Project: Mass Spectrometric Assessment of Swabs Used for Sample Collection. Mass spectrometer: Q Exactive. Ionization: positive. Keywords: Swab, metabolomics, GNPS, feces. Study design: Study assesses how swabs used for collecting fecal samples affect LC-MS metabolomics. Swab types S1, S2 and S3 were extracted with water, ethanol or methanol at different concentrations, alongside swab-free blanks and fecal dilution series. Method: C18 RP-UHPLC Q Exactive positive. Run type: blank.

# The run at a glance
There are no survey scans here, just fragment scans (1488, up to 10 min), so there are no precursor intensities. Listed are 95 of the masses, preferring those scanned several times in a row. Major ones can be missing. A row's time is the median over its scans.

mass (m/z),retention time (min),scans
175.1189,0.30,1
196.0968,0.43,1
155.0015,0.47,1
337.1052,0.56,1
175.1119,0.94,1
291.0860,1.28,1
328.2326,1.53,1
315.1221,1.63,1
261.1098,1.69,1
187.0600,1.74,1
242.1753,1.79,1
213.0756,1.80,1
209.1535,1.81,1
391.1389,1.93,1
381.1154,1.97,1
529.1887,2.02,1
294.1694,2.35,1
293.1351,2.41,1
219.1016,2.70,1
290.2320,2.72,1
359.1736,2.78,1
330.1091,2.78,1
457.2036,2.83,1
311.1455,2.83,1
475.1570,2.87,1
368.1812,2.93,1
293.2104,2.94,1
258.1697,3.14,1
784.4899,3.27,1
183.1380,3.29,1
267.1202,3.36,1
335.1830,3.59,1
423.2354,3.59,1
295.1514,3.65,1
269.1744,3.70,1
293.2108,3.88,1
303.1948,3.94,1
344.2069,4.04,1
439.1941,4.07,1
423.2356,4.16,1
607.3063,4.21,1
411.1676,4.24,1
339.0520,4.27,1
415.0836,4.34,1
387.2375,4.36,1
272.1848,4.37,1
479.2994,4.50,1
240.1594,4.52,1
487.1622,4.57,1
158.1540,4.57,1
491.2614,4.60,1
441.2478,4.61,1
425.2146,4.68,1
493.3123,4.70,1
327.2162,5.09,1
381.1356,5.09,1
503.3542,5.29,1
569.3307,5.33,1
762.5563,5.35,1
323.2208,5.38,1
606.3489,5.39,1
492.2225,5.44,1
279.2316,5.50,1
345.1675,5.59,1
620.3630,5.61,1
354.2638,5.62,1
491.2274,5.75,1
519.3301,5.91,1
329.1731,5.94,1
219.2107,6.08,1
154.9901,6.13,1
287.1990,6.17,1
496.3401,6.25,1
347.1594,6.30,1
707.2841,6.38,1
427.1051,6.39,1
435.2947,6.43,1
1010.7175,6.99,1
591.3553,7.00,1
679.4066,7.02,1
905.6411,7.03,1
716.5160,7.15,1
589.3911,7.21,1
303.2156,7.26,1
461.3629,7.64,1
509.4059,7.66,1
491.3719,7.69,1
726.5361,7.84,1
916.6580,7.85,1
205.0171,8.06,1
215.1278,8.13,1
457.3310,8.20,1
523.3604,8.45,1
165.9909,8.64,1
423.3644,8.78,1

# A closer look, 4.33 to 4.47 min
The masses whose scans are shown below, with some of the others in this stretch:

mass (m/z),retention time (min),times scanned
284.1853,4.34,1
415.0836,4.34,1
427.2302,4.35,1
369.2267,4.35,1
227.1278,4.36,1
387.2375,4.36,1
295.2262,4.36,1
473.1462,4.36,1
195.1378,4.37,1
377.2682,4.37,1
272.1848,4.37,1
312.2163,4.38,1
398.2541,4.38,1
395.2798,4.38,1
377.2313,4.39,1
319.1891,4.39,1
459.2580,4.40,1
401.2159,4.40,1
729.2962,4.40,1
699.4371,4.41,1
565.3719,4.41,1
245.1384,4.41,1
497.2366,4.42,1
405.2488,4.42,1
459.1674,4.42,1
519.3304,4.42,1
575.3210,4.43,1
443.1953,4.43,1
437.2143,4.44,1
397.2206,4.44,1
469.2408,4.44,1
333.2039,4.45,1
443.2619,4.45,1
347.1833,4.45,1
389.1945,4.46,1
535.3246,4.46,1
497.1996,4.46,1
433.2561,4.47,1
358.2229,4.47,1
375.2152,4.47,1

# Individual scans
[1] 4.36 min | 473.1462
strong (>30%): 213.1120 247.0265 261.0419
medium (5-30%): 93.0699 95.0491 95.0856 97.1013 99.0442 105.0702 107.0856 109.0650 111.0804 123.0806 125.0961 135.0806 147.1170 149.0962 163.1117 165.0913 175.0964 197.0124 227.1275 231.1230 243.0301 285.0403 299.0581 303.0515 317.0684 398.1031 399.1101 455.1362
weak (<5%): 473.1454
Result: Losses from the precursor: H2O to 455.1362. Fragments with one fitting formula: 165.0913 C10H13O2+, 163.1117 C11H15O+, 149.0962 C10H13O+, 147.1170 C11H15+, 135.0806 C9H11O+, 111.0804 C7H11O+, 109.0650 C7H9O+, 107.0856 C8H11+, 105.0702 C8H9+, 99.0442 C5H7O2+, 97.1013 C7H13+, 95.0856 C7H11+, 95.0491 C6H7O+, 93.0699 C7H9+. Candidate ion formulas, none certain: C20H26N4NaO6S+ 0.21.

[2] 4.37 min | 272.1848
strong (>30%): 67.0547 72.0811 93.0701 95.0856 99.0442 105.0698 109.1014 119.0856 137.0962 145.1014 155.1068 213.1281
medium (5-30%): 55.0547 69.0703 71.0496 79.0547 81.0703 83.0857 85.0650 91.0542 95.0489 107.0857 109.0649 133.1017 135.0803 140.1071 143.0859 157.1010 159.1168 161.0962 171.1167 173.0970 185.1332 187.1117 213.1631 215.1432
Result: Fragments with one fitting formula: 155.1068 C9H15O2+, 140.1071 C8H14NO+, 137.0962 C9H13O+, 109.1014 C8H13+, 109.0649 C7H9O+, 107.0857 C8H11+, 99.0442 C5H7O2+, 95.0856 C7H11+, 95.0489 C6H7O+, 93.0701 C7H9+, 85.0650 C5H9O+, 83.0857 C6H11+, 81.0703 C6H9+, 79.0547 C6H7+, 72.0811 C4H10N+, 71.0496 C4H7O+, 69.0703 C5H9+, 67.0547 C5H7+, 55.0547 C4H7+.

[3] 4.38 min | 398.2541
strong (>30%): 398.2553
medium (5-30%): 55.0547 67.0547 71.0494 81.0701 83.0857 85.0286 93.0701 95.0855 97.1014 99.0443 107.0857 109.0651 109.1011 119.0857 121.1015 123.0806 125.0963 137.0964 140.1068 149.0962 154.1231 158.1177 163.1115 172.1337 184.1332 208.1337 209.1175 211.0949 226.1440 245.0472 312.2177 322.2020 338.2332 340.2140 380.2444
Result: The ion is C21H36NO6+.
Assigned peaks:
  m/z 55.0547 C4H7+
  m/z 67.0547 C5H7+
  m/z 71.0494 C4H7O+
  m/z 81.0701 C6H9+
  m/z 83.0857 C6H11+
  m/z 85.0286 C4H5O2+
  m/z 93.0701 C7H9+
  m/z 95.0855 C7H11+
  m/z 97.1014 C7H13+
  m/z 99.0443 C5H7O2+
  m/z 107.0857 C8H11+
  m/z 109.0651 C7H9O+
  m/z 109.1011 C8H13+
  m/z 119.0857 C9H11+
  m/z 121.1015 C9H13+
  m/z 137.0964 C9H13O+
  m/z 140.1068 C8H14NO+
  m/z 149.0962 C10H13O+
  m/z 154.1231 C9H16NO+
  m/z 158.1177 C8H16NO2+
  m/z 163.1115 C11H15O+
  m/z 172.1337 C9H18NO2+
  m/z 184.1332 C10H18NO2+
  m/z 208.1337 C12H18NO2+ (loss of C9H18O4)
  m/z 209.1175 C12H17O3+ (loss of C9H19NO3)
  m/z 226.1440 C12H20NO3+ (loss of C9H16O3)
  m/z 312.2177 C17H30NO4+ (loss of C4H6O2)
  m/z 322.2020 C18H28NO4+ (loss of C3H8O2)
  m/z 338.2332 C19H32NO4+ (loss of C2H4O2)
  m/z 380.2444 C21H34NO5+ (loss of H2O)
  m/z 398.2553 C21H36NO6+ precursor

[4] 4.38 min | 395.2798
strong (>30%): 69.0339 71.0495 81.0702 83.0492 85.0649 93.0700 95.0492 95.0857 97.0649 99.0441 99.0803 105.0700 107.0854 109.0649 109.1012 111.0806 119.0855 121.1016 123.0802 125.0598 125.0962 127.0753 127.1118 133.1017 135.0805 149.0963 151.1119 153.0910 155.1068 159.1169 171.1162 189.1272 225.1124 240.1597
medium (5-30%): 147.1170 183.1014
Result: Likely formula C23H38O5 ([M+H]+, ion C23H39O5+).
Assigned peaks:
  m/z 69.0339 C4H5O+
  m/z 71.0495 C4H7O+
  m/z 81.0702 C6H9+
  m/z 83.0492 C5H7O+
  m/z 85.0649 C5H9O+
  m/z 93.0700 C7H9+
  m/z 95.0492 C6H7O+
  m/z 95.0857 C7H11+
  m/z 97.0649 C6H9O+
  m/z 99.0441 C5H7O2+
  m/z 99.0803 C6H11O+
  m/z 105.0700 C8H9+
  m/z 107.0854 C8H11+
  m/z 109.0649 C7H9O+
  m/z 109.1012 C8H13+
  m/z 111.0806 C7H11O+
  m/z 119.0855 C9H11+
  m/z 121.1016 C9H13+
  m/z 125.0598 C7H9O2+
  m/z 127.0753 C7H11O2+
  m/z 127.1118 C8H15O+
  m/z 133.1017 C10H13+
  m/z 135.0805 C9H11O+
  m/z 147.1170 C11H15+
  m/z 149.0963 C10H13O+
  m/z 151.1119 C10H15O+
  m/z 153.0910 C9H13O2+
  m/z 155.1068 C9H15O2+
  m/z 159.1169 C12H15+
  m/z 171.1162 C13H15+
  m/z 183.1014 C10H15O3+
  m/z 189.1272 C13H17O+
  m/z 225.1124 C12H17O4+ (loss of C11H22O)

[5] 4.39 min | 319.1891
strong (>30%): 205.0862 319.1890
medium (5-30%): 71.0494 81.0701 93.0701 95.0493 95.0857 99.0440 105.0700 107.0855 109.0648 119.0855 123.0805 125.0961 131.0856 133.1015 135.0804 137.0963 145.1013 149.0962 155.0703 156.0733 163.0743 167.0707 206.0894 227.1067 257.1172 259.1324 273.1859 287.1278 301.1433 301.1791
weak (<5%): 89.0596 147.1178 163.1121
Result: Tentative composition C19H27O4+. This spectrum alone may not be enough to confirm it.
Assigned peaks:
  m/z 71.0494 C4H7O+
  m/z 81.0701 C6H9+
  m/z 93.0701 C7H9+
  m/z 95.0493 C6H7O+
  m/z 95.0857 C7H11+
  m/z 99.0440 C5H7O2+
  m/z 105.0700 C8H9+
  m/z 107.0855 C8H11+
  m/z 109.0648 C7H9O+
  m/z 119.0855 C9H11+
  m/z 131.0856 C10H11+ (loss of C9H16O4)
  m/z 133.1015 C10H13+ (loss of C9H14O4)
  m/z 135.0804 C9H11O+ (loss of C10H16O3)
  m/z 137.0963 C9H13O+ (loss of C10H14O3)
  m/z 145.1013 C11H13+ (loss of C8H14O4)
  m/z 147.1178 C11H15+ (loss of C8H12O4)
  m/z 149.0962 C10H13O+ (loss of C9H14O3)
  m/z 155.0703 C8H11O3+ (loss of C11H16O)
  m/z 163.1121 C11H15O+ (loss of C8H12O3)
  m/z 167.0707 C9H11O3+ (loss of C10H16O)
  m/z 205.0862 C12H13O3+ (loss of C7H14O)
  m/z 257.1172 C16H17O3+
  m/z 259.1324 C16H19O3+ (loss of C3H8O)
  m/z 273.1859 C18H25O2+ (loss of CH2O2)
  m/z 301.1791 C19H25O3+ (loss of H2O)
  m/z 319.1890 C19H27O4+ precursor

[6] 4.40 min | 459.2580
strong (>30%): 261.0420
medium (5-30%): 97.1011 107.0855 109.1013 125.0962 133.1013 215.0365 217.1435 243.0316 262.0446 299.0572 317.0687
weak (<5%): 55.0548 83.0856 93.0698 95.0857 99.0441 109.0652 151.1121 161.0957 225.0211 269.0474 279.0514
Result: Tentative composition C23H39O9+. This scan alone may not settle the call. Some main peaks are unassigned, so the spectrum may be mixed.

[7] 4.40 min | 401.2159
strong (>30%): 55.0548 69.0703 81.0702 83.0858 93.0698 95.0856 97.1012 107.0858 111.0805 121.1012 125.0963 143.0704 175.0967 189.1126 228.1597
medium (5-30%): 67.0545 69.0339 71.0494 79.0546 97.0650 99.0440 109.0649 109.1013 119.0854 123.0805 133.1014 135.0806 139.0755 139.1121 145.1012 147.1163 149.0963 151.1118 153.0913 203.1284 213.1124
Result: Candidate ion formulas, none certain: C20H33O8+ 0.74. The first would be C20H32O8 as [M+H]+. If C20H33O8+: fragment formulas: 213.1124 C11H17O4+, 203.1284 C10H19O4+, 189.1126 C9H17O4+, 175.0967 C8H15O4+, 153.0913 C9H13O2+, 151.1118 C10H15O+, 149.0963 C10H13O+, 147.1163 C11H15+, 145.1012 C11H13+, 143.0704 C7H11O3+, 139.1121 C9H15O+, 139.0755 C8H11O2+, 135.0806 C9H11O+, 133.1014 C10H13+, 121.1012 C9H13+, 119.0854 C9H11+, 111.0805 C7H11O+, 109.1013 C8H13+, 109.0649 C7H9O+, 107.0858 C8H11+, 99.0440 C5H7O2+, 97.1012 C7H13+, 97.0650 C6H9O+, 95.0856 C7H11+, 93.0698 C7H9+, 83.0858 C6H11+, 81.0702 C6H9+, 79.0546 C6H7+, 71.0494 C4H7O+, 69.0703 C5H9+, 69.0339 C4H5O+, 67.0545 C5H7+, 55.0548 C4H7+.

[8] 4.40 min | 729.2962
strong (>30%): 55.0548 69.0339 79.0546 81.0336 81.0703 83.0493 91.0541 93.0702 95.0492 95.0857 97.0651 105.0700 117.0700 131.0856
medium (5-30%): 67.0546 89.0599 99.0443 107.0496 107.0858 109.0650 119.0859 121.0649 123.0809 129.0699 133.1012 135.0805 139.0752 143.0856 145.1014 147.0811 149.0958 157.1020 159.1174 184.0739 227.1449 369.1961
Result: Candidate ion formulas, none certain: C34H49O17+ 0.85. The first would be C34H48O17 as [M+H]+. If C34H49O17+: assigned product ions: 159.1174 C12H15+, 157.1020 C12H13+, 149.0958 C10H13O+, 147.0811 C10H11O+, 145.1014 C11H13+, 143.0856 C11H11+, 139.0752 C8H11O2+, 135.0805 C9H11O+, 133.1012 C10H13+, 131.0856 C10H11+, 129.0699 C10H9+, 121.0649 C8H9O+, 119.0859 C9H11+, 117.0700 C9H9+, 109.0650 C7H9O+, 107.0858 C8H11+, 107.0496 C7H7O+, 105.0700 C8H9+, 99.0443 C5H7O2+, 97.0651 C6H9O+, 95.0857 C7H11+, 95.0492 C6H7O+, 93.0702 C7H9+, 91.0541 C7H7+, 89.0599 C4H9O2+, 83.0493 C5H7O+, 81.0703 C6H9+, 81.0336 C5H5O+, 79.0546 C6H7+, 69.0339 C4H5O+, 67.0546 C5H7+, 55.0548 C4H7+.

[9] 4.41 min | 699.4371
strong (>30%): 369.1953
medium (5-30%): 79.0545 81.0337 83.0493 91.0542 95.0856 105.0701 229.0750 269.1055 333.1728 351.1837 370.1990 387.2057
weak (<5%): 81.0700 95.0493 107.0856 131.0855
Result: Fragments with one fitting formula: 105.0701 C8H9+, 95.0856 C7H11+, 91.0542 C7H7+, 83.0493 C5H7O+, 81.0337 C5H5O+, 79.0545 C6H7+.

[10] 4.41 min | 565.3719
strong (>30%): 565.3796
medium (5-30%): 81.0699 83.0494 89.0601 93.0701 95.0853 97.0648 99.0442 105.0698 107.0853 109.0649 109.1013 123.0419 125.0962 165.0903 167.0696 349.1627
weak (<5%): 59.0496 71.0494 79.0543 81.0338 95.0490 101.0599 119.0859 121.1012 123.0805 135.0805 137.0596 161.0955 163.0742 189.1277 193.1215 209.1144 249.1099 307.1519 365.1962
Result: Fragments with one fitting formula: 135.0805 C9H11O+, 121.1012 C9H13+, 119.0859 C9H11+, 109.1013 C8H13+, 109.0649 C7H9O+, 107.0853 C8H11+, 105.0698 C8H9+, 101.0599 C5H9O2+, 99.0442 C5H7O2+, 97.0648 C6H9O+, 95.0853 C7H11+, 95.0490 C6H7O+, 93.0701 C7H9+, 89.0601 C4H9O2+, 83.0494 C5H7O+, 81.0699 C6H9+, 81.0338 C5H5O+, 79.0543 C6H7+, 71.0494 C4H7O+, 59.0496 C3H7O+. Possible markers: 89.0601 (polyethylene glycol unit).

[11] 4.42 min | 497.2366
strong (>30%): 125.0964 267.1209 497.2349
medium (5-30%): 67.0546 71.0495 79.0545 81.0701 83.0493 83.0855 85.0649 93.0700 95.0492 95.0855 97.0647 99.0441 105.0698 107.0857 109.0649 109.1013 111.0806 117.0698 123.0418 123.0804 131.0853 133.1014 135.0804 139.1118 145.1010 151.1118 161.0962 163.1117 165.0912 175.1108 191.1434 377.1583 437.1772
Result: Fragments with one fitting formula: 163.1117 C11H15O+, 151.1118 C10H15O+, 145.1010 C11H13+, 139.1118 C9H15O+, 135.0804 C9H11O+, 133.1014 C10H13+, 131.0853 C10H11+, 117.0698 C9H9+, 111.0806 C7H11O+, 109.1013 C8H13+, 109.0649 C7H9O+, 107.0857 C8H11+, 105.0698 C8H9+, 99.0441 C5H7O2+, 97.0647 C6H9O+, 95.0855 C7H11+, 95.0492 C6H7O+, 93.0700 C7H9+, 85.0649 C5H9O+, 83.0855 C6H11+, 83.0493 C5H7O+, 81.0701 C6H9+, 79.0545 C6H7+, 71.0495 C4H7O+, 67.0546 C5H7+.

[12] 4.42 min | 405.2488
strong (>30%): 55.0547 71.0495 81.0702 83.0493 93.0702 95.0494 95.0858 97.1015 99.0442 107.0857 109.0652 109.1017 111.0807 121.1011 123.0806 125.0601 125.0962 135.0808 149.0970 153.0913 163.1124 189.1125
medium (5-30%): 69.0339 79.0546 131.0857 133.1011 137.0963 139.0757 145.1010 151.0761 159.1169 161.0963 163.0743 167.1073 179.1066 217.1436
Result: Likely formula C20H36O8 ([M+H]+, ion C20H37O8+).
Assigned peaks:
  m/z 55.0547 C4H7+
  m/z 69.0339 C4H5O+
  m/z 71.0495 C4H7O+
  m/z 79.0546 C6H7+
  m/z 81.0702 C6H9+
  m/z 83.0493 C5H7O+
  m/z 93.0702 C7H9+
  m/z 95.0494 C6H7O+
  m/z 95.0858 C7H11+
  m/z 97.1015 C7H13+
  m/z 99.0442 C5H7O2+
  m/z 107.0857 C8H11+
  m/z 109.0652 C7H9O+
  m/z 109.1017 C8H13+
  m/z 111.0807 C7H11O+
  m/z 121.1011 C9H13+
  m/z 125.0601 C7H9O2+
  m/z 131.0857 C10H11+
  m/z 133.1011 C10H13+
  m/z 135.0808 C9H11O+
  m/z 137.0963 C9H13O+
  m/z 139.0757 C8H11O2+
  m/z 145.1010 C11H13+
  m/z 149.0970 C10H13O+
  m/z 151.0761 C9H11O2+
  m/z 153.0913 C9H13O2+
  m/z 159.1169 C12H15+
  m/z 161.0963 C11H13O+
  m/z 163.1124 C11H15O+
  m/z 167.1073 C10H15O2+
  m/z 179.1066 C11H15O2+
  m/z 189.1125 C9H17O4+
  m/z 217.1436 C11H21O4+ (loss of C9H16O4)

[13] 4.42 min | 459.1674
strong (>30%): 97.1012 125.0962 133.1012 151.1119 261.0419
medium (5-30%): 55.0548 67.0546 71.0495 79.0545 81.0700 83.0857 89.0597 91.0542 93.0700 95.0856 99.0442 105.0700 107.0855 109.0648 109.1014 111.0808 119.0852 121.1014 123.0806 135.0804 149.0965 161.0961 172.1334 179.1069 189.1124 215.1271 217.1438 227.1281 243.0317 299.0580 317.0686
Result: Candidate ion formulas, none certain: C21H31O9S+ 0.81. The first would be C21H30O9S as [M+H]+. If C21H31O9S+: peaks explained: 317.0686 C13H17O7S+, 299.0580 C13H15O6S+, 261.0419 C10H13O6S+, 243.0317 C10H11O5S+, 227.1281 C12H19O4+, 217.1438 C11H21O4+, 215.1271 C11H19O4+, 189.1124 C9H17O4+, 179.1069 C11H15O2+, 161.0961 C11H13O+, 151.1119 C10H15O+, 149.0965 C10H13O+, 135.0804 C9H11O+, 133.1012 C10H13+, 121.1014 C9H13+, 119.0852 C9H11+, 111.0808 C7H11O+, 109.1014 C8H13+, 109.0648 C7H9O+, 107.0855 C8H11+, 105.0700 C8H9+, 99.0442 C5H7O2+, 97.1012 C7H13+, 95.0856 C7H11+, 93.0700 C7H9+, 91.0542 C7H7+, 89.0597 C4H9O2+, 83.0857 C6H11+, 81.0700 C6H9+, 79.0545 C6H7+, 71.0495 C4H7O+, 67.0546 C5H7+, 55.0548 C4H7+.

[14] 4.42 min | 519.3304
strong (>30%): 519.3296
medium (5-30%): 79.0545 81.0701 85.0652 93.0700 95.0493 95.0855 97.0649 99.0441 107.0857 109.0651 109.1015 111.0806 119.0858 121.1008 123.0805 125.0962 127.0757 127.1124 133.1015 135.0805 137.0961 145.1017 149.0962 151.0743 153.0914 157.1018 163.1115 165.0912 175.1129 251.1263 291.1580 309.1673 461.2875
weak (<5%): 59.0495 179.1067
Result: Tentative composition C30H47O7+.
Assigned peaks:
  m/z 59.0495 C3H7O+
  m/z 79.0545 C6H7+
  m/z 81.0701 C6H9+
  m/z 85.0652 C5H9O+
  m/z 93.0700 C7H9+
  m/z 95.0493 C6H7O+
  m/z 95.0855 C7H11+
  m/z 97.0649 C6H9O+
  m/z 99.0441 C5H7O2+
  m/z 107.0857 C8H11+
  m/z 109.0651 C7H9O+
  m/z 109.1015 C8H13+
  m/z 111.0806 C7H11O+
  m/z 119.0858 C9H11+
  m/z 121.1008 C9H13+
  m/z 127.0757 C7H11O2+
  m/z 127.1124 C8H15O+
  m/z 133.1015 C10H13+
  m/z 135.0805 C9H11O+
  m/z 137.0961 C9H13O+
  m/z 145.1017 C11H13+
  m/z 149.0962 C10H13O+
  m/z 153.0914 C9H13O2+
  m/z 157.1018 C12H13+
  m/z 163.1115 C11H15O+
  m/z 165.0912 C10H13O2+
  m/z 179.1067 C11H15O2+
  m/z 291.1580 C17H23O4+
  m/z 519.3296 C30H47O7+ precursor

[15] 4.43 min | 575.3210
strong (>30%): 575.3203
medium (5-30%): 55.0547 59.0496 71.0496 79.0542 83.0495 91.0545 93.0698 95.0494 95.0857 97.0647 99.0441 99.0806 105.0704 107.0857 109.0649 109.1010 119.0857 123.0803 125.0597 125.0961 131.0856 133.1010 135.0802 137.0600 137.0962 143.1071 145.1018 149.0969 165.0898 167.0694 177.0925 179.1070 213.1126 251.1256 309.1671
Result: The ion is C32H47O9+.
Assigned peaks:
  m/z 55.0547 C4H7+
  m/z 59.0496 C3H7O+
  m/z 71.0496 C4H7O+
  m/z 79.0542 C6H7+
  m/z 83.0495 C5H7O+
  m/z 91.0545 C7H7+
  m/z 93.0698 C7H9+
  m/z 95.0494 C6H7O+
  m/z 95.0857 C7H11+
  m/z 97.0647 C6H9O+
  m/z 99.0441 C5H7O2+
  m/z 99.0806 C6H11O+
  m/z 105.0704 C8H9+
  m/z 107.0857 C8H11+
  m/z 109.0649 C7H9O+
  m/z 109.1010 C8H13+
  m/z 119.0857 C9H11+
  m/z 125.0597 C7H9O2+
  m/z 131.0856 C10H11+
  m/z 133.1010 C10H13+
  m/z 135.0802 C9H11O+
  m/z 137.0600 C8H9O2+
  m/z 137.0962 C9H13O+
  m/z 143.1071 C8H15O2+
  m/z 145.1018 C11H13+
  m/z 149.0969 C10H13O+
  m/z 167.0694 C9H11O3+
  m/z 179.1070 C11H15O2+
  m/z 213.1126 C11H17O4+
  m/z 575.3203 C32H47O9+ precursor
Candidates for C32H46O9 [M+H]+, with the chance of each:
  0.06 CCC1OC2(CCC1C)CC1CC(CC3OC3(C)CC(C)C=CC3OC34COC3C(O)C(C)=CC(C(=O)O1)C34O)O2
  0.04 Cucurbitacin A, CC(=O)OC(C)(C)C=CC(=O)C(C)(O)C1C(O)CC2(C)C3CC=C4C(CC(O)C(=O)C4(C)C)C3(CO)C(=O)CC12C
  0.03 C=C1C(C)CC(CCC2OC(CCC34CC5OC6C(OC7CCC(CC(=O)OC)OC7C6O3)C5O4)CC2=C)OC1C
  0.87 none of these

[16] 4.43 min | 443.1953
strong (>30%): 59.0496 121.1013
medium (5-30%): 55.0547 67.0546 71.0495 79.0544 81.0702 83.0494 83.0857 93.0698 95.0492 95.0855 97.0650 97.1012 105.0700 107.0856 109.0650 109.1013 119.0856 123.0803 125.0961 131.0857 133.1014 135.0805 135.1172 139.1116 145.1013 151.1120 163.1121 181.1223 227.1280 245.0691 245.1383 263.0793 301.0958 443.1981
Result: Fragments with one fitting formula: 163.1121 C11H15O+, 151.1120 C10H15O+, 145.1013 C11H13+, 139.1116 C9H15O+, 135.1172 C10H15+, 135.0805 C9H11O+, 133.1014 C10H13+, 131.0857 C10H11+, 121.1013 C9H13+, 119.0856 C9H11+, 109.1013 C8H13+, 109.0650 C7H9O+, 107.0856 C8H11+, 105.0700 C8H9+, 97.1012 C7H13+, 97.0650 C6H9O+, 95.0855 C7H11+, 95.0492 C6H7O+, 93.0698 C7H9+, 83.0857 C6H11+, 83.0494 C5H7O+, 81.0702 C6H9+, 79.0544 C6H7+, 71.0495 C4H7O+, 67.0546 C5H7+, 59.0496 C3H7O+, 55.0547 C4H7+. Candidate ion formulas, none certain: C27H27N2O4+ 0.13.

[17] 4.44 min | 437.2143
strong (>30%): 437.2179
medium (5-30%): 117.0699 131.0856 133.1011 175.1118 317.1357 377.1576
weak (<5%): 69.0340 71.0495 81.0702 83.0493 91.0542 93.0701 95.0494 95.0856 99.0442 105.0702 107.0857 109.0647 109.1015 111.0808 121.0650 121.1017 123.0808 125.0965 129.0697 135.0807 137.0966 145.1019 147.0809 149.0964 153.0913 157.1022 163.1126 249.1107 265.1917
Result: Fragments with one fitting formula: 153.0913 C9H13O2+, 149.0964 C10H13O+, 145.1019 C11H13+, 137.0966 C9H13O+, 135.0807 C9H11O+, 133.1011 C10H13+, 131.0856 C10H11+, 129.0697 C10H9+, 121.1017 C9H13+, 121.0650 C8H9O+, 117.0699 C9H9+, 111.0808 C7H11O+, 109.1015 C8H13+, 109.0647 C7H9O+, 107.0857 C8H11+, 105.0702 C8H9+, 99.0442 C5H7O2+, 95.0856 C7H11+, 95.0494 C6H7O+, 93.0701 C7H9+, 91.0542 C7H7+, 83.0493 C5H7O+, 81.0702 C6H9+, 71.0495 C4H7O+, 69.0340 C4H5O+. Candidate ion formulas, none certain: C21H34NaO8+ 0.29.

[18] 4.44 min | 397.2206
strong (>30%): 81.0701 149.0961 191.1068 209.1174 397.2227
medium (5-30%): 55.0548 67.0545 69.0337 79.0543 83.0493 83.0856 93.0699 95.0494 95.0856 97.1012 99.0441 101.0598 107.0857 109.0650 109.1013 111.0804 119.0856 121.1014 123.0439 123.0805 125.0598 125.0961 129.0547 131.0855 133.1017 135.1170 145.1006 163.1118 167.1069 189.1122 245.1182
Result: Candidate ion formulas, none certain: C21H33O7+ 0.52. If C21H33O7+: peaks explained: 209.1174 C12H17O3+, 191.1068 C12H15O2+, 189.1122 C9H17O4+, 167.1069 C10H15O2+, 163.1118 C11H15O+, 149.0961 C10H13O+, 145.1006 C11H13+, 135.1170 C10H15+, 133.1017 C10H13+, 131.0855 C10H11+, 129.0547 C6H9O3+, 125.0598 C7H9O2+, 123.0439 C7H7O2+, 121.1014 C9H13+, 119.0856 C9H11+, 111.0804 C7H11O+, 109.1013 C8H13+, 109.0650 C7H9O+, 107.0857 C8H11+, 101.0598 C5H9O2+, 99.0441 C5H7O2+, 97.1012 C7H13+, 95.0856 C7H11+, 95.0494 C6H7O+, 93.0699 C7H9+, 83.0856 C6H11+, 83.0493 C5H7O+, 81.0701 C6H9+, 79.0543 C6H7+, 69.0337 C4H5O+, 67.0545 C5H7+, 55.0548 C4H7+. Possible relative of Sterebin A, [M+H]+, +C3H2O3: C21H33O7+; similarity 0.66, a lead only.

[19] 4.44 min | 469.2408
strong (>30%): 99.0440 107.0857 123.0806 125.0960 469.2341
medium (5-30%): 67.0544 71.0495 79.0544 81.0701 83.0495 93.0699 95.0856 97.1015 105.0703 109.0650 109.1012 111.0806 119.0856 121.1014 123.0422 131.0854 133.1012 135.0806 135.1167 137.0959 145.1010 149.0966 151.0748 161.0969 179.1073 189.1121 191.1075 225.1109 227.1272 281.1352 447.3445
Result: Fragments with one fitting formula: 149.0966 C10H13O+, 145.1010 C11H13+, 137.0959 C9H13O+, 135.1167 C10H15+, 135.0806 C9H11O+, 133.1012 C10H13+, 131.0854 C10H11+, 121.1014 C9H13+, 119.0856 C9H11+, 111.0806 C7H11O+, 109.1012 C8H13+, 109.0650 C7H9O+, 107.0857 C8H11+, 105.0703 C8H9+, 99.0440 C5H7O2+, 97.1015 C7H13+, 95.0856 C7H11+, 93.0699 C7H9+, 83.0495 C5H7O+, 81.0701 C6H9+, 79.0544 C6H7+, 71.0495 C4H7O+, 67.0544 C5H7+.

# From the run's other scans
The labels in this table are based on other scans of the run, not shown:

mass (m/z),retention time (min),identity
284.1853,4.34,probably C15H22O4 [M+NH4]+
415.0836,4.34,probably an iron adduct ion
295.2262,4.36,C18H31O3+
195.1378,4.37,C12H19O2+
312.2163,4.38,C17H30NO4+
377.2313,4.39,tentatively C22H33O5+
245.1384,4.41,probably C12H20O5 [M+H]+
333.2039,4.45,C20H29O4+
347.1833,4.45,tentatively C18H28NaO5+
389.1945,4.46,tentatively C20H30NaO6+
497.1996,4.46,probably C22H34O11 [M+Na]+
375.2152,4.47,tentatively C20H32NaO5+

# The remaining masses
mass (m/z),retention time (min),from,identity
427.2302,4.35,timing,probably [M+Na]+ of the molecule that gives 405.2488 (C20H36O8)
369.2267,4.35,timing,probably [M+H-2H2O]+ of the molecule that gives 405.2488 (C20H36O8)
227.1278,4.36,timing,probably [M+H-H2O]+ of the molecule that gives 245.1384 (C12H20O5)
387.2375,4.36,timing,probably [M+H-H2O]+ of the molecule that gives 405.2488 (C20H36O8)
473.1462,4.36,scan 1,not assigned
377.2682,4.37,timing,probably [M+H-H2O]+ of the molecule that gives 395.2798 (C23H38O5)
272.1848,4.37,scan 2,not assigned
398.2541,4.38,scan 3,C21H36NO6+
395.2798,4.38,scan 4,probably C23H38O5 [M+H]+
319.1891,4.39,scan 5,tentatively C19H27O4+
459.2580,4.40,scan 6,tentatively C23H39O9+ (the spectrum may be mixed)
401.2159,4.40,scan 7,not assigned
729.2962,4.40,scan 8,not assigned
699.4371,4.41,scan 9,not assigned
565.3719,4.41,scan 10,not assigned
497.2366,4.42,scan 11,not assigned
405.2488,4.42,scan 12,probably C20H36O8 [M+H]+
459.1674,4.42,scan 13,not assigned
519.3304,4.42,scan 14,tentatively C30H47O7+
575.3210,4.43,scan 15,C32H47O9+
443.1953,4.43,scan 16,not assigned
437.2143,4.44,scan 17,not assigned
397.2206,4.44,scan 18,not assigned
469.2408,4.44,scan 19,not assigned
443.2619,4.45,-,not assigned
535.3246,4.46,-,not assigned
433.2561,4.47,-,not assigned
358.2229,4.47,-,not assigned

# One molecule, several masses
- At 4.38 min, 2 masses probably come from one molecule, C23H38O5: 395.2798 [M+H]+ and 377.2682 [M+H-H2O]+.
- At 4.41 min, 2 masses probably come from one molecule, C12H20O5: 245.1384 [M+H]+ and 227.1278 [M+H-H2O]+.
- At 4.42 min, 4 masses probably come from one molecule, C20H36O8: 405.2488 [M+H]+, 427.2302 [M+Na]+, 387.2375 [M+H-H2O]+ and 369.2267 [M+H-2H2O]+.